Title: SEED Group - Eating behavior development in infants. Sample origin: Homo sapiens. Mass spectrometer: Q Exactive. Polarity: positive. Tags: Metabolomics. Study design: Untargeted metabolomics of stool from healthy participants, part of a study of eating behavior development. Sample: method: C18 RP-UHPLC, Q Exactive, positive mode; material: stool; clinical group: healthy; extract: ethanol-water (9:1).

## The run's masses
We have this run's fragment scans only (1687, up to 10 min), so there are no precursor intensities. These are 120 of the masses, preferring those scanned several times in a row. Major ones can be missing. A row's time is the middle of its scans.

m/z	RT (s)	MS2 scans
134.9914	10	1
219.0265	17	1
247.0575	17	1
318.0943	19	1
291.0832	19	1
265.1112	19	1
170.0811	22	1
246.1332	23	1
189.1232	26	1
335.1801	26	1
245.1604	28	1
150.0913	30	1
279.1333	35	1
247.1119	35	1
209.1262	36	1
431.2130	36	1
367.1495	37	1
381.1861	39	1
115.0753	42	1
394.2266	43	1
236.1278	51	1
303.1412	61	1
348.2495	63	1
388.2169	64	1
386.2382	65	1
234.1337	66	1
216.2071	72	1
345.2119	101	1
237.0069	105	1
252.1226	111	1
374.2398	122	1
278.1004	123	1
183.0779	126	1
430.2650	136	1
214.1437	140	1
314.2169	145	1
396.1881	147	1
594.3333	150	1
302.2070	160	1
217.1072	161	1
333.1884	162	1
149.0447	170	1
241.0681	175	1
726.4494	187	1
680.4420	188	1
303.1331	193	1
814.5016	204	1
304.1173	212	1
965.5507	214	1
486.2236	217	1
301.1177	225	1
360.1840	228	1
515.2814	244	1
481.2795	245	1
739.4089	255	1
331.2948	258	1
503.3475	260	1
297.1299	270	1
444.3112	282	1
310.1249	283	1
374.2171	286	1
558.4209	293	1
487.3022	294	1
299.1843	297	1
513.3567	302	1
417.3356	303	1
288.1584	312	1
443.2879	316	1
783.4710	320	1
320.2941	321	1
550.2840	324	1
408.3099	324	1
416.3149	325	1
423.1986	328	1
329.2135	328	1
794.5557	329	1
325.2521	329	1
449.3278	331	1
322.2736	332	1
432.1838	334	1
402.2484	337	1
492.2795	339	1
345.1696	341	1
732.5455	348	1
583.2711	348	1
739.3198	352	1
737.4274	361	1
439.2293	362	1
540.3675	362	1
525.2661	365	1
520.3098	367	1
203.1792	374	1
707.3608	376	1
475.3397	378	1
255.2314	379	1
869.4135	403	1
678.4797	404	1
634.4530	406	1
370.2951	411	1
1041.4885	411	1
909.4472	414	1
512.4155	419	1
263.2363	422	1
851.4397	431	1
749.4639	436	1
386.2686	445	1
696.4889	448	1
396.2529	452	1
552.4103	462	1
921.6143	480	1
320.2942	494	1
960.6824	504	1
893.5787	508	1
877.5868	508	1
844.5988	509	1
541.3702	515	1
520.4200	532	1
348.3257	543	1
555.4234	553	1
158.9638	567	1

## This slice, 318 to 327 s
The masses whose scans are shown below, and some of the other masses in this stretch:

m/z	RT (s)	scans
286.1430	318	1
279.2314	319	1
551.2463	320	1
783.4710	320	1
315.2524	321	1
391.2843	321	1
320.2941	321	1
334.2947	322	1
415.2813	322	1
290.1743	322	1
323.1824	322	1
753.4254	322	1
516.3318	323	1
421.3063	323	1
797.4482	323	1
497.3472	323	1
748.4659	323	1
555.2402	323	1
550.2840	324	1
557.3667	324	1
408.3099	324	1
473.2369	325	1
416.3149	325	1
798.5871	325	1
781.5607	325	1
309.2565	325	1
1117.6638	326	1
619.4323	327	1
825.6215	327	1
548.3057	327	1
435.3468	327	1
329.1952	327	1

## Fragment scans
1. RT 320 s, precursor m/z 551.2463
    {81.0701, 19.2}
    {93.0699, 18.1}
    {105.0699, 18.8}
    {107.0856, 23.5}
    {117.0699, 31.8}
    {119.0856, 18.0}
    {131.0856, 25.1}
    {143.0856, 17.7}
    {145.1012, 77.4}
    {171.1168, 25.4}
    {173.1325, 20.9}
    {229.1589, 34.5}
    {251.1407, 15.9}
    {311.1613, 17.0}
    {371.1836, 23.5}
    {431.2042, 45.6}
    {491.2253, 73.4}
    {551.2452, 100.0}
C26H40NaO11+; most likely C26H40O11 as [M+Na]+. No structure assigned.
Fragment ions: 81.0701 C6H9+; 93.0699 C7H9+; 105.0699 C8H9+; 107.0856 C8H11+; 117.0699 C9H9+; 119.0856 C9H11+; 131.0856 C10H11+; 143.0856 C11H11+; 145.1012 C11H13+; 171.1168 C13H15+; 173.1325 C13H17+; 229.1589 C16H21O+; 251.1407 C16H20NaO+; 311.1613 C18H24NaO3+; 371.1836 C20H28NaO5+; 491.2253 C24H36NaO9+; 551.2452 precursor

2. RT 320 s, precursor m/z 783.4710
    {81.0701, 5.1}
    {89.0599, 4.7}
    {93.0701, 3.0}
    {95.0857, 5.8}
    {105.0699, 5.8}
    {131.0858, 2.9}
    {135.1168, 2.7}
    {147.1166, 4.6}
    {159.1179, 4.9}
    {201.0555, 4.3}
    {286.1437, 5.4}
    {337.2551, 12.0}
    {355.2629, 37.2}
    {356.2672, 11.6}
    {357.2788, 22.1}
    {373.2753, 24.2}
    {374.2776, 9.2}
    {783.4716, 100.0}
[M+Na]+ of C36H72O16; best candidate, uncertain: CCCCCCCC(=O)OCCOCCOCCOCCOCCOCCOCCOCCOCCOCCOCCOCCOCCOCCO. Another ion of the same compound would help confirm this.
Fragment ions: 81.0701 C6H9+; 89.0599 C4H9O2+; 93.0701 C7H9+; 95.0857 C7H11+; 105.0699 C8H9+; 131.0858 C10H11+; 135.1168 C10H15+; 147.1166 C11H15+; 201.0555 C12H9O3+; 355.2629 C24H35O2+; 357.2788 C24H37O2+; 373.2753 C24H37O3+; 783.4716 precursor

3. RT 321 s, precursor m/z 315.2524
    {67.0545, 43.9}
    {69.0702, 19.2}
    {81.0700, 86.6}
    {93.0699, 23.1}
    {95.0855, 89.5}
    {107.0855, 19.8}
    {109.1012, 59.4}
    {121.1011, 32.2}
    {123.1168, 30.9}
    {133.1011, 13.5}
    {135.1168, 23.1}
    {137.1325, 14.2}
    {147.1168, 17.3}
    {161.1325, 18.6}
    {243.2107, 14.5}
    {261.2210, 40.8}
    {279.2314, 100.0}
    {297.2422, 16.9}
C18H35O4+; most likely C18H34O4 as [M+H]+. No structure assigned.
Ranked candidates for C18H34O4 [M+H]+: 18-hydroxy-(9,10)-epoxy-octadecanoate, O=C(O)CCCCCCCC1OC1CCCCCCCCO (0.10); not listed (0.90)
Fragment ions: 67.0545 C5H7+; 69.0702 C5H9+; 81.0700 C6H9+; 93.0699 C7H9+; 95.0855 C7H11+; 107.0855 C8H11+; 109.1012 C8H13+; 121.1011 C9H13+; 123.1168 C9H15+; 133.1011 C10H13+; 135.1168 C10H15+; 137.1325 C10H17+; 147.1168 C11H15+; 161.1325 C12H17+; 243.2107 C18H27+; 261.2210 C18H29O+; 279.2314 C18H31O2+; 297.2422 C18H33O3+

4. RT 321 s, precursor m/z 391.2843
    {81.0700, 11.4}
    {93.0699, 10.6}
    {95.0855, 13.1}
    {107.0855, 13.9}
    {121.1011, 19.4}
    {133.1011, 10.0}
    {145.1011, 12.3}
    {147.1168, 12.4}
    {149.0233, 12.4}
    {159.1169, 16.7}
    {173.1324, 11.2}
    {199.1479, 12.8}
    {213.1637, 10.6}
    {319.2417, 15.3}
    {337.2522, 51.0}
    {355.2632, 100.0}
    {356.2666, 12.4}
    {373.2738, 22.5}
Ion formula C24H39O4+; adduct and structure open. Likely class: Steroids and steroid derivatives.
Fragment ions: 81.0700 C6H9+; 93.0699 C7H9+; 95.0855 C7H11+; 107.0855 C8H11+; 121.1011 C9H13+; 133.1011 C10H13+; 145.1011 C11H13+; 147.1168 C11H15+; 149.0233 C8H5O3+; 159.1169 C12H15+; 173.1324 C13H17+; 199.1479 C15H19+; 213.1637 C16H21+; 319.2417 C24H31+; 337.2522 C24H33O+; 355.2632 C24H35O2+; 373.2738 C24H37O3+

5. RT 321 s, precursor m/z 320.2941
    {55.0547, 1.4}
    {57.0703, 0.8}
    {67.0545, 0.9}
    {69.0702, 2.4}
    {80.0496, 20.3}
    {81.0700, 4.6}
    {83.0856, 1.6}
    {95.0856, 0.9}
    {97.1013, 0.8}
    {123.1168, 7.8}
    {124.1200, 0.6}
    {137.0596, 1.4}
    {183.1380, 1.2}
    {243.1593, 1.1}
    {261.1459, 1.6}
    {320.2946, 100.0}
Ion formula C21H38NO+; adduct and structure open.
Ranked candidates for C21H38NO [M]+: 16-pyridin-1-ium-1-ylhexadecan-1-ol, OCCCCCCCCCCCCCCCC[n+]1ccccc1 (0.10); not listed (0.90)
Fragment ions: 55.0547 C4H7+; 67.0545 C5H7+; 69.0702 C5H9+; 80.0496 C5H6N+; 81.0700 C6H9+; 83.0856 C6H11+; 95.0856 C7H11+; 97.1013 C7H13+; 123.1168 C9H15+; 320.2946 precursor

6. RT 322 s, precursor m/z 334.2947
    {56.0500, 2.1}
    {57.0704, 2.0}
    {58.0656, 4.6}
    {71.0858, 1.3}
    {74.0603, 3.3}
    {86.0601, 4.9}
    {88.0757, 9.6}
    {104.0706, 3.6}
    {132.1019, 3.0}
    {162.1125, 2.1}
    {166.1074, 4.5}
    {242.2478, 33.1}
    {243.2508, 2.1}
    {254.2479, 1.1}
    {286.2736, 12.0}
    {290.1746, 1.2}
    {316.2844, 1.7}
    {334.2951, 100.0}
Ion formula C18H40NO4+; adduct and structure open. Likely class: Organonitrogen compounds.
Fragment ions: 56.0500 C3H6N+; 57.0704 C4H9+; 58.0656 C3H8N+; 74.0603 C3H8NO+; 86.0601 C4H8NO+; 88.0757 C4H10NO+; 104.0706 C4H10NO2+; 132.1019 C6H14NO2+; 162.1125 C7H16NO3+; 166.1074 C6H16NO4+; 242.2478 C15H32NO+; 286.2736 C17H36NO2+; 316.2844 C18H38NO3+; 334.2951 precursor

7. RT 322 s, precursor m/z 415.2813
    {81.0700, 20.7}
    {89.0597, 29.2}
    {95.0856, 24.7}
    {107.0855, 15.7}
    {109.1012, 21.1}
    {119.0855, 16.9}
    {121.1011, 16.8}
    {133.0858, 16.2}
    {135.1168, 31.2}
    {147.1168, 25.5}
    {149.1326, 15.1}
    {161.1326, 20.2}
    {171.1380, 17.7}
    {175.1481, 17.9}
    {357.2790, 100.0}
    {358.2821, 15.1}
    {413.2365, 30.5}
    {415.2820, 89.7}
ChenoDeoxyCholic acid, CC(CCC(=O)O)C1CCC2C3C(O)CC4CC(O)CCC4(C)C3CCC12C or a close isomer (C24H40O4, [M+Na]+). Likely class: Steroids and steroid derivatives.
Fragment ions: 81.0700 C6H9+; 95.0856 C7H11+; 107.0855 C8H11+; 109.1012 C8H13+; 119.0855 C9H11+; 121.1011 C9H13+; 135.1168 C10H15+; 147.1168 C11H15+; 149.1326 C11H17+; 161.1326 C12H17+; 171.1380 C10H19O2+; 175.1481 C13H19+; 357.2790 C24H37O2+; 415.2820 precursor

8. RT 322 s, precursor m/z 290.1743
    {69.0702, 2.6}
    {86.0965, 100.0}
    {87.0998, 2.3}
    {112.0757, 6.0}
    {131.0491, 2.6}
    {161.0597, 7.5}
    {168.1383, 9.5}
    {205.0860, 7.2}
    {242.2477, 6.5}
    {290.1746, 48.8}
Level 2: Tetrahydropiperine | C17H23NO3 | [M+H]+ | O=C(CCCCc1ccc2c(c1)OCO2)N1CCCCC1. (Organoheterocyclic compounds > Benzodioxoles).
Fragment ions: 69.0702 C5H9+; 86.0965 C5H12N+ (*N1CCCCC1); 112.0757 C6H10NO+ (*C(=O)N1CCCCC1); 131.0491 C9H7O+; 161.0597 C10H9O2+; 168.1383 C10H18NO+ (*CCCCC(=O)N1CCCCC1); 205.0860 C12H13O3+ (*C(=O)CCCCc1ccc2c(c1)OCO2); 290.1746 precursor

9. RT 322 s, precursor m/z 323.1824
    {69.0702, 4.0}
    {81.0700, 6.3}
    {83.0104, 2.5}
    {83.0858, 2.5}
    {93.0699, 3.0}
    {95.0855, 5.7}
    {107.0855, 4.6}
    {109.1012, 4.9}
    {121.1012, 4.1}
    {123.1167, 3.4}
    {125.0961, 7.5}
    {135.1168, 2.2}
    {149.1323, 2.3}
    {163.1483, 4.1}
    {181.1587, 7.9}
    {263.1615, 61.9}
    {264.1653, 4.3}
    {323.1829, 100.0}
C16H28NaO5+; most likely C16H28O5 as [M+Na]+. No structure assigned.
Fragment ions: 69.0702 C5H9+; 81.0700 C6H9+; 83.0858 C6H11+; 93.0699 C7H9+; 95.0855 C7H11+; 107.0855 C8H11+; 109.1012 C8H13+; 121.1012 C9H13+; 123.1167 C9H15+; 125.0961 C8H13O+; 163.1483 C12H19+; 181.1587 C12H21O+; 263.1615 C14H24NaO3+; 323.1829 precursor

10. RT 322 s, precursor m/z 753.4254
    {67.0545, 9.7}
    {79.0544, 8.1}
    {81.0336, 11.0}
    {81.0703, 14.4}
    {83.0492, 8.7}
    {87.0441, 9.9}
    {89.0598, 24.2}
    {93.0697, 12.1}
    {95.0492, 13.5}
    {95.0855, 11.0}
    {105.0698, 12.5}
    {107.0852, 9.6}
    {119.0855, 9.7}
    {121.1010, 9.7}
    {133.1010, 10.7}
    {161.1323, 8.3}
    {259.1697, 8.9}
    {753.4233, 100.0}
Fragments with one fitting formula: 161.1323 C12H17+, 133.1010 C10H13+, 121.1010 C9H13+, 119.0855 C9H11+, 107.0852 C8H11+, 105.0698 C8H9+, 95.0855 C7H11+, 95.0492 C6H7O+, 93.0697 C7H9+, 89.0598 C4H9O2+, 87.0441 C4H7O2+, 83.0492 C5H7O+, 81.0703 C6H9+, 81.0336 C5H5O+, 79.0544 C6H7+, 67.0545 C5H7+.

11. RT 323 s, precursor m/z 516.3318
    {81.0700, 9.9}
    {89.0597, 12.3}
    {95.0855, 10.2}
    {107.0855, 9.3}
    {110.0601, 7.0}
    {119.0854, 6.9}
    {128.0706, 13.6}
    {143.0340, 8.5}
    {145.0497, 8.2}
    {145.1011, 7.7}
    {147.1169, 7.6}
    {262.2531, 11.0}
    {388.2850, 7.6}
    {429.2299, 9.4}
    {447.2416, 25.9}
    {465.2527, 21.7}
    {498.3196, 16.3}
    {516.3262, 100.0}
Fragments with one fitting formula: 147.1169 C11H15+, 145.1011 C11H13+, 128.0706 C6H10NO2+, 119.0854 C9H11+, 110.0601 C6H8NO+, 107.0855 C8H11+, 95.0855 C7H11+, 89.0597 C4H9O2+, 81.0700 C6H9+.

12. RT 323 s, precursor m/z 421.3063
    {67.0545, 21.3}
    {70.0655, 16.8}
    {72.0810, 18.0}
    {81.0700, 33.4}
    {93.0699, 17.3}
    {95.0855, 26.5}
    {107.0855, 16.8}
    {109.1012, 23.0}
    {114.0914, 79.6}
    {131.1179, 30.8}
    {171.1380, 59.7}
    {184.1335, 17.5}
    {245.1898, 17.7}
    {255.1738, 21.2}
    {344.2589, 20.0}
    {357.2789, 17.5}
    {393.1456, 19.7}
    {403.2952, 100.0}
C24H41N2O4+; most likely C24H40N2O4 as [M+H]+. No structure assigned.
Fragment ions: 67.0545 C5H7+; 70.0655 C4H8N+; 72.0810 C4H10N+; 81.0700 C6H9+; 93.0699 C7H9+; 95.0855 C7H11+; 107.0855 C8H11+; 109.1012 C8H13+; 114.0914 C6H12NO+; 131.1179 C6H15N2O+; 171.1380 C10H19O2+; 184.1335 C10H18NO2+; 245.1898 C17H25O+; 344.2589 C22H34NO2+; 403.2952 C24H39N2O3+

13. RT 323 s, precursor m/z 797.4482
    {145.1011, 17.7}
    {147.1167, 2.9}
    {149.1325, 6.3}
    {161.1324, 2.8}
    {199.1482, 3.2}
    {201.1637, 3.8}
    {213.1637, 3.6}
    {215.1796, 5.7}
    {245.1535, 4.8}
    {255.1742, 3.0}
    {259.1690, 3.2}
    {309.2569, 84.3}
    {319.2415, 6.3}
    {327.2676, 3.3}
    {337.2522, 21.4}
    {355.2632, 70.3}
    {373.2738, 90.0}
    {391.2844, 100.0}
C36H70NaO17+; most likely C36H70O17 as [M+Na]+. No structure assigned. Another ion of the same compound would help confirm this.
Fragment ions: 145.1011 C11H13+; 149.1325 C11H17+; 215.1796 C16H23+; 245.1535 C16H21O2+; 309.2569 C23H33+; 319.2415 C24H31+; 337.2522 C24H33O+; 355.2632 C24H35O2+; 373.2738 C24H37O3+; 391.2844 C24H39O4+

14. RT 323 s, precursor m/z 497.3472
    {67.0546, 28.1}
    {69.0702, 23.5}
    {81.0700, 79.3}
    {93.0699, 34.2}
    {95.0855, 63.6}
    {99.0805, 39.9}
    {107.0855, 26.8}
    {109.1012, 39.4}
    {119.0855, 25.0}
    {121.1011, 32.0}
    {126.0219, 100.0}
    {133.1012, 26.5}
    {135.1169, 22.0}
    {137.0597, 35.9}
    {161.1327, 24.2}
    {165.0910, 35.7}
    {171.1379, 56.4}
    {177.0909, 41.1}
Ion formula C28H49O7+; adduct and structure open. Another ion of the same compound would help confirm this.
Fragment ions: 67.0546 C5H7+; 69.0702 C5H9+; 81.0700 C6H9+; 93.0699 C7H9+; 95.0855 C7H11+; 99.0805 C6H11O+; 107.0855 C8H11+; 109.1012 C8H13+; 119.0855 C9H11+; 121.1011 C9H13+; 133.1012 C10H13+; 135.1169 C10H15+; 137.0597 C8H9O2+; 161.1327 C12H17+; 165.0910 C10H13O2+; 171.1379 C10H19O2+; 177.0909 C11H13O2+

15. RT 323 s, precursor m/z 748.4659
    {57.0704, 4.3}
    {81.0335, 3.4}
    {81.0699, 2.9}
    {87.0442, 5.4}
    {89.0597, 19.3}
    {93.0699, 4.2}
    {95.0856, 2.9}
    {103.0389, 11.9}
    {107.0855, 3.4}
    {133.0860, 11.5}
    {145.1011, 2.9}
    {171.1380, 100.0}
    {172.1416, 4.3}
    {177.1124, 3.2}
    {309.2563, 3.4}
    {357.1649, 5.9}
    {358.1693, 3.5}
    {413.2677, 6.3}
C34H70NO16+; most likely C34H66O16 as [M+NH4]+. No structure assigned. Likely class: Carboxylic acids and derivatives.
Ranked candidates for C34H66O16 [M+NH4]+: CCCCCCCC(=O)OCCOCCOCCOCCOCCOCCOCCOCCOCCOCCOCCOCCOCC(=O)O (0.46); not listed (0.54)
Fragment ions: 57.0704 C4H9+; 87.0442 C4H7O2+; 89.0597 C4H9O2+; 93.0699 C7H9+; 103.0389 C4H7O3+; 133.0860 C6H13O3+; 171.1380 C10H19O2+; 357.1649 C28H21+

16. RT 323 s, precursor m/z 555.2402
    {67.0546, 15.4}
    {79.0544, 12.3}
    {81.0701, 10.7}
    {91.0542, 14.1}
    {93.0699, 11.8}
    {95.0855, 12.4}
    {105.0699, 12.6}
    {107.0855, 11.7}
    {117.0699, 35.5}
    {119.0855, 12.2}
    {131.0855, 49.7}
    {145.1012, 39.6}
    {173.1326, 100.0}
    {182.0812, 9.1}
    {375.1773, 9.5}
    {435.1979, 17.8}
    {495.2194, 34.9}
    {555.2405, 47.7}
C25H40NaO12+; most likely C25H40O12 as [M+Na]+. No structure assigned. Another ion of the same compound would help confirm this.
Fragment ions: 67.0546 C5H7+; 79.0544 C6H7+; 81.0701 C6H9+; 91.0542 C7H7+; 93.0699 C7H9+; 95.0855 C7H11+; 105.0699 C8H9+; 107.0855 C8H11+; 117.0699 C9H9+; 119.0855 C9H11+; 131.0855 C10H11+; 145.1012 C11H13+; 173.1326 C13H17+; 375.1773 C19H28NaO6+; 435.1979 C21H32NaO8+; 495.2194 C23H36NaO10+; 555.2405 precursor

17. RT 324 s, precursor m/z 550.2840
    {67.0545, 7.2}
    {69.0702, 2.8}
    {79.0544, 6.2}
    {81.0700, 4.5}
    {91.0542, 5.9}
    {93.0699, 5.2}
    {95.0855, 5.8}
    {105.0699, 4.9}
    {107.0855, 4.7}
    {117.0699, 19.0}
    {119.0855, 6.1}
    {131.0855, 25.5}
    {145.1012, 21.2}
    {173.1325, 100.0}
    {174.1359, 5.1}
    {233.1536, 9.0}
Elutes with scan 16, and the two masses fit one molecule, C25H40O12, as [M+Na]+ there and [M+NH4]+ here. So this ion is probably C25H44NO12+.
Fragment ions: 67.0545 C5H7+; 79.0544 C6H7+; 81.0700 C6H9+; 91.0542 C7H7+; 93.0699 C7H9+; 95.0855 C7H11+; 105.0699 C8H9+; 107.0855 C8H11+; 117.0699 C9H9+; 119.0855 C9H11+; 131.0855 C10H11+; 145.1012 C11H13+; 173.1325 C13H17+; 233.1536 C15H21O2+

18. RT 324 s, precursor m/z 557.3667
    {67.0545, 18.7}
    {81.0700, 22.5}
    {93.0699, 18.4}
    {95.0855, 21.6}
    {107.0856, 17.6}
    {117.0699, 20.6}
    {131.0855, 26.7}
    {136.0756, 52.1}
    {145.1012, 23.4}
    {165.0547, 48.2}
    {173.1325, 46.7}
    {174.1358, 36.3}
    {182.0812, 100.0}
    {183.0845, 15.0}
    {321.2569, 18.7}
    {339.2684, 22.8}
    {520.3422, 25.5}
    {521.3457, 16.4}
[M+H]+ of C33H49NO6; best candidate, uncertain: Phe-CA, CC(CCC(=O)NC(Cc1ccccc1)C(=O)O)C1CCC2C3C(O)CC4CC(O)CCC4(C)C3CC(O)C12C. What was isolated is the M+1 isotope of that ion.

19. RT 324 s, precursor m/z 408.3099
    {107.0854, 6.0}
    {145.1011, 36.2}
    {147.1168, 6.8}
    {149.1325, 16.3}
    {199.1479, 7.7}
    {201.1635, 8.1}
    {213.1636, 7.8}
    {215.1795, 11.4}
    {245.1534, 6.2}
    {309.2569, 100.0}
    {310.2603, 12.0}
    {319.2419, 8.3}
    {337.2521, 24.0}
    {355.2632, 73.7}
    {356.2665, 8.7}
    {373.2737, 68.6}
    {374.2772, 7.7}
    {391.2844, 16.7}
[M+NH4]+ of C24H38O4. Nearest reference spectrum 12-Ketolithocholic acid, CC(CCC(=O)O)C1CCC2C3CCC4CC(O)CCC4(C)C3CC(=O)C12C; the fit is partial, so an isomer is as likely. Compound class: Lipids and lipid-like molecules > Steroids and steroid derivatives.
Fragment ions: 107.0854 C8H11+; 145.1011 C11H13+; 147.1168 C11H15+; 149.1325 C11H17+; 199.1479 C15H19+; 201.1635 C15H21+; 213.1636 C16H21+; 215.1795 C16H23+; 309.2569 C23H33+; 337.2521 C24H33O+; 355.2632 C24H35O2+; 373.2737 C24H37O3+; 391.2844 C24H39O4+

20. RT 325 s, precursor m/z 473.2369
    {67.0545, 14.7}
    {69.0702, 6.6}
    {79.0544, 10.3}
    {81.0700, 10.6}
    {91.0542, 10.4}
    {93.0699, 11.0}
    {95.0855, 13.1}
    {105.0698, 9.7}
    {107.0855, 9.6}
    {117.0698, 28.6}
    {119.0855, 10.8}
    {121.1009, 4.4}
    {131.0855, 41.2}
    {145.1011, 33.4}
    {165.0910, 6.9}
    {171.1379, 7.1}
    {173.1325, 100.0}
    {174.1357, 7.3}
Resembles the [M+H]+ spectrum of a known compound (CC(=CCC(COC1OC(CO)C(O)C(O)C1O)C(C)C(=O)O)CC1CC(C)C(=O)O1, m/z 447.2225); the precursor differs by +C2H2. Likely C23H36O10, observed as [M+H]+. The formula is firmer than the structure.
Fragment ions: 67.0545 C5H7+; 69.0702 C5H9+; 79.0544 C6H7+; 81.0700 C6H9+; 91.0542 C7H7+; 93.0699 C7H9+; 95.0855 C7H11+; 105.0698 C8H9+; 107.0855 C8H11+; 117.0698 C9H9+; 119.0855 C9H11+; 121.1009 C9H13+; 131.0855 C10H11+; 145.1011 C11H13+; 173.1325 C13H17+

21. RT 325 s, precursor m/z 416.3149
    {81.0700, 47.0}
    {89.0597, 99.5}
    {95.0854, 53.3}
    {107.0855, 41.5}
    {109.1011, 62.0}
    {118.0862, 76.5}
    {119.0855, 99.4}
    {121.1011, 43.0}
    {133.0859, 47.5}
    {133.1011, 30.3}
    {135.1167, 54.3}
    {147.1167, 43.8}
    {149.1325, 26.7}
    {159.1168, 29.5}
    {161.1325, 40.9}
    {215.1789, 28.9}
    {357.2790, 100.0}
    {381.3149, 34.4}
Ion formula C26H42NO3+; adduct and structure open.
Fragment ions: 81.0700 C6H9+; 95.0854 C7H11+; 107.0855 C8H11+; 109.1011 C8H13+; 118.0862 C5H12NO2+; 119.0855 C9H11+; 121.1011 C9H13+; 133.1011 C10H13+; 135.1167 C10H15+; 147.1167 C11H15+; 149.1325 C11H17+; 159.1168 C12H15+; 161.1325 C12H17+; 215.1789 C16H23+; 357.2790 C24H37O2+

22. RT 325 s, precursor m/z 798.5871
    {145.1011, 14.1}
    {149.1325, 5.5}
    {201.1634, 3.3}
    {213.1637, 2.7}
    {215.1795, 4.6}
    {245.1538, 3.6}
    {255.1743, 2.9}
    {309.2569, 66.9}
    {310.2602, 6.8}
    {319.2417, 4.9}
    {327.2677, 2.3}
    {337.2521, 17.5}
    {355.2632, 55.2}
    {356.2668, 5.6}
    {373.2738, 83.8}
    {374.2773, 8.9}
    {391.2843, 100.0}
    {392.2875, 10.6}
Comes out with scan 19, and together they fit one molecule, C24H38O4, as [M+NH4]+ there and [2M+NH4]+ here. Likely 12-Ketolithocholic acid, CC(CCC(=O)O)C1CCC2C3CCC4CC(O)CCC4(C)C3CC(=O)C12C or a close isomer (C24H38O4, [2M+NH4]+). Likely class: Steroids and steroid derivatives. Another ion of the same compound would help confirm this.
Fragment ions: 145.1011 C11H13+; 149.1325 C11H17+; 215.1795 C16H23+; 309.2569 C23H33+; 319.2417 C24H31+; 337.2521 C24H33O+; 355.2632 C24H35O2+; 373.2738 C24H37O3+; 391.2843 C24H39O4+

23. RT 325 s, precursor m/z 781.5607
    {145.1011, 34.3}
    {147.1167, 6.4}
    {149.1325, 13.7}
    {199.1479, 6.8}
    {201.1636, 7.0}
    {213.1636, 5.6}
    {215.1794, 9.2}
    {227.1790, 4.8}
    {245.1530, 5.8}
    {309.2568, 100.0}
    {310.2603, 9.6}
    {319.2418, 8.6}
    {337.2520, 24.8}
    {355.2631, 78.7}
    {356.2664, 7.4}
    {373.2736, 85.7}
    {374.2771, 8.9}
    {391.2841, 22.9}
Appears at about the same time as scan 22, and the two masses fit one molecule, C24H38O4, as [2M+NH4]+ there and [2M+H]+ here. So this ion is probably C48H77O8+.
Fragment ions: 145.1011 C11H13+; 147.1167 C11H15+; 149.1325 C11H17+; 199.1479 C15H19+; 201.1636 C15H21+; 213.1636 C16H21+; 215.1794 C16H23+; 227.1790 C17H23+; 245.1530 C16H21O2+; 309.2568 C23H33+; 319.2418 C24H31+; 337.2520 C24H33O+; 355.2631 C24H35O2+; 373.2736 C24H37O3+; 391.2841 C24H39O4+

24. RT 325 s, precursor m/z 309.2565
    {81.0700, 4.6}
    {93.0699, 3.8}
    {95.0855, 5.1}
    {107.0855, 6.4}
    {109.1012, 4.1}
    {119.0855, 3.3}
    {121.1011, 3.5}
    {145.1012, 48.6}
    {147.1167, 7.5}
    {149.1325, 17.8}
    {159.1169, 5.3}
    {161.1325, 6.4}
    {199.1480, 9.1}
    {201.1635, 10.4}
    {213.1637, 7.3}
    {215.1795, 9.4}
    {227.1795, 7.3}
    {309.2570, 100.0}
Ion formula C23H33+; adduct and structure open. Possibly formed in the source.
Fragment ions: 81.0700 C6H9+; 93.0699 C7H9+; 95.0855 C7H11+; 107.0855 C8H11+; 109.1012 C8H13+; 119.0855 C9H11+; 121.1011 C9H13+; 145.1012 C11H13+; 147.1167 C11H15+; 149.1325 C11H17+; 159.1169 C12H15+; 161.1325 C12H17+; 199.1480 C15H19+; 201.1635 C15H21+; 213.1637 C16H21+; 215.1795 C16H23+; 227.1795 C17H23+; 309.2570 precursor

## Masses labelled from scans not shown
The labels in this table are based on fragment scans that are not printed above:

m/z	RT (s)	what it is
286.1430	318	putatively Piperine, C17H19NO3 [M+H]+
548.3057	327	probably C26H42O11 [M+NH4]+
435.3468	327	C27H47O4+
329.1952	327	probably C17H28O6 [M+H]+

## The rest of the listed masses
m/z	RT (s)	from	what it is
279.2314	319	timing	probably [M+H-2H2O]+ of the molecule that gives 315.2524 (C18H34O4)
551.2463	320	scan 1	probably C26H40O11 [M+Na]+
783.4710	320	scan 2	tentatively CCCCCCCC(=O)OCCOCCOCCOCCOCCOCCOCCOCCOCCOCCOCCOCCOCCOCCO, C36H72O16 [M+Na]+, usually a lab contaminant
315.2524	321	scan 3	probably C18H34O4 [M+H]+
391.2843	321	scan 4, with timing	probably [M+H]+ of the molecule that gives 798.5871 (likely 12-Ketolithocholic acid or an isomer)
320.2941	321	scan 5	C21H38NO+
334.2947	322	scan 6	C18H40NO4+
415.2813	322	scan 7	ChenoDeoxyCholic acid or an isomer, C24H40O4 [M+Na]+
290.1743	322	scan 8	putatively Tetrahydropiperine, C17H23NO3 [M+H]+
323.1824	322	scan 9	probably C16H28O5 [M+Na]+
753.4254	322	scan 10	unknown
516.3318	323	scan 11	unknown
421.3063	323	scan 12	probably C24H40N2O4 [M+H]+
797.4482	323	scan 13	probably C36H70O17 [M+Na]+
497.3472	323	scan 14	probably C28H49O7+
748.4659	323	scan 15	probably C34H66O16 [M+NH4]+
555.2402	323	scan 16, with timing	probably [M+Na]+ of the molecule that gives 550.2840 (C25H40O12)
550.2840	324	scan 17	probably C25H40O12 [M+NH4]+
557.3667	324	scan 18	perhaps an isotope peak of C33H50NO6+
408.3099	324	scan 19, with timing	probably [M+NH4]+ of the molecule that gives 798.5871 (likely 12-Ketolithocholic acid or an isomer)
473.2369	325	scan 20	probably C23H36O10 [M+H]+
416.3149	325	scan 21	C26H42NO3+
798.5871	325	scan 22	likely 12-Ketolithocholic acid or an isomer, C24H38O4 [2M+NH4]+
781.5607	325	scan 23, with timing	probably [2M+H]+ of the molecule that gives 798.5871 (likely 12-Ketolithocholic acid or an isomer)
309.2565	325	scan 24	probably C23H33+
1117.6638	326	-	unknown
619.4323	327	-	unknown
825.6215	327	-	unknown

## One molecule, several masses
- At 321 s, 2 masses probably come from one molecule, C18H34O4: 315.2524 [M+H]+ and 279.2314 [M+H-2H2O]+.
- At 324 s, 2 masses probably come from one molecule, C25H40O12: 550.2840 [M+NH4]+ and 555.2402 [M+Na]+.
- At 325 s, 4 masses probably come from one molecule, likely 12-Ketolithocholic acid or an isomer (C24H38O4): 798.5871 [2M+NH4]+, 391.2843 [M+H]+, 408.3099 [M+NH4]+ and 781.5607 [2M+H]+.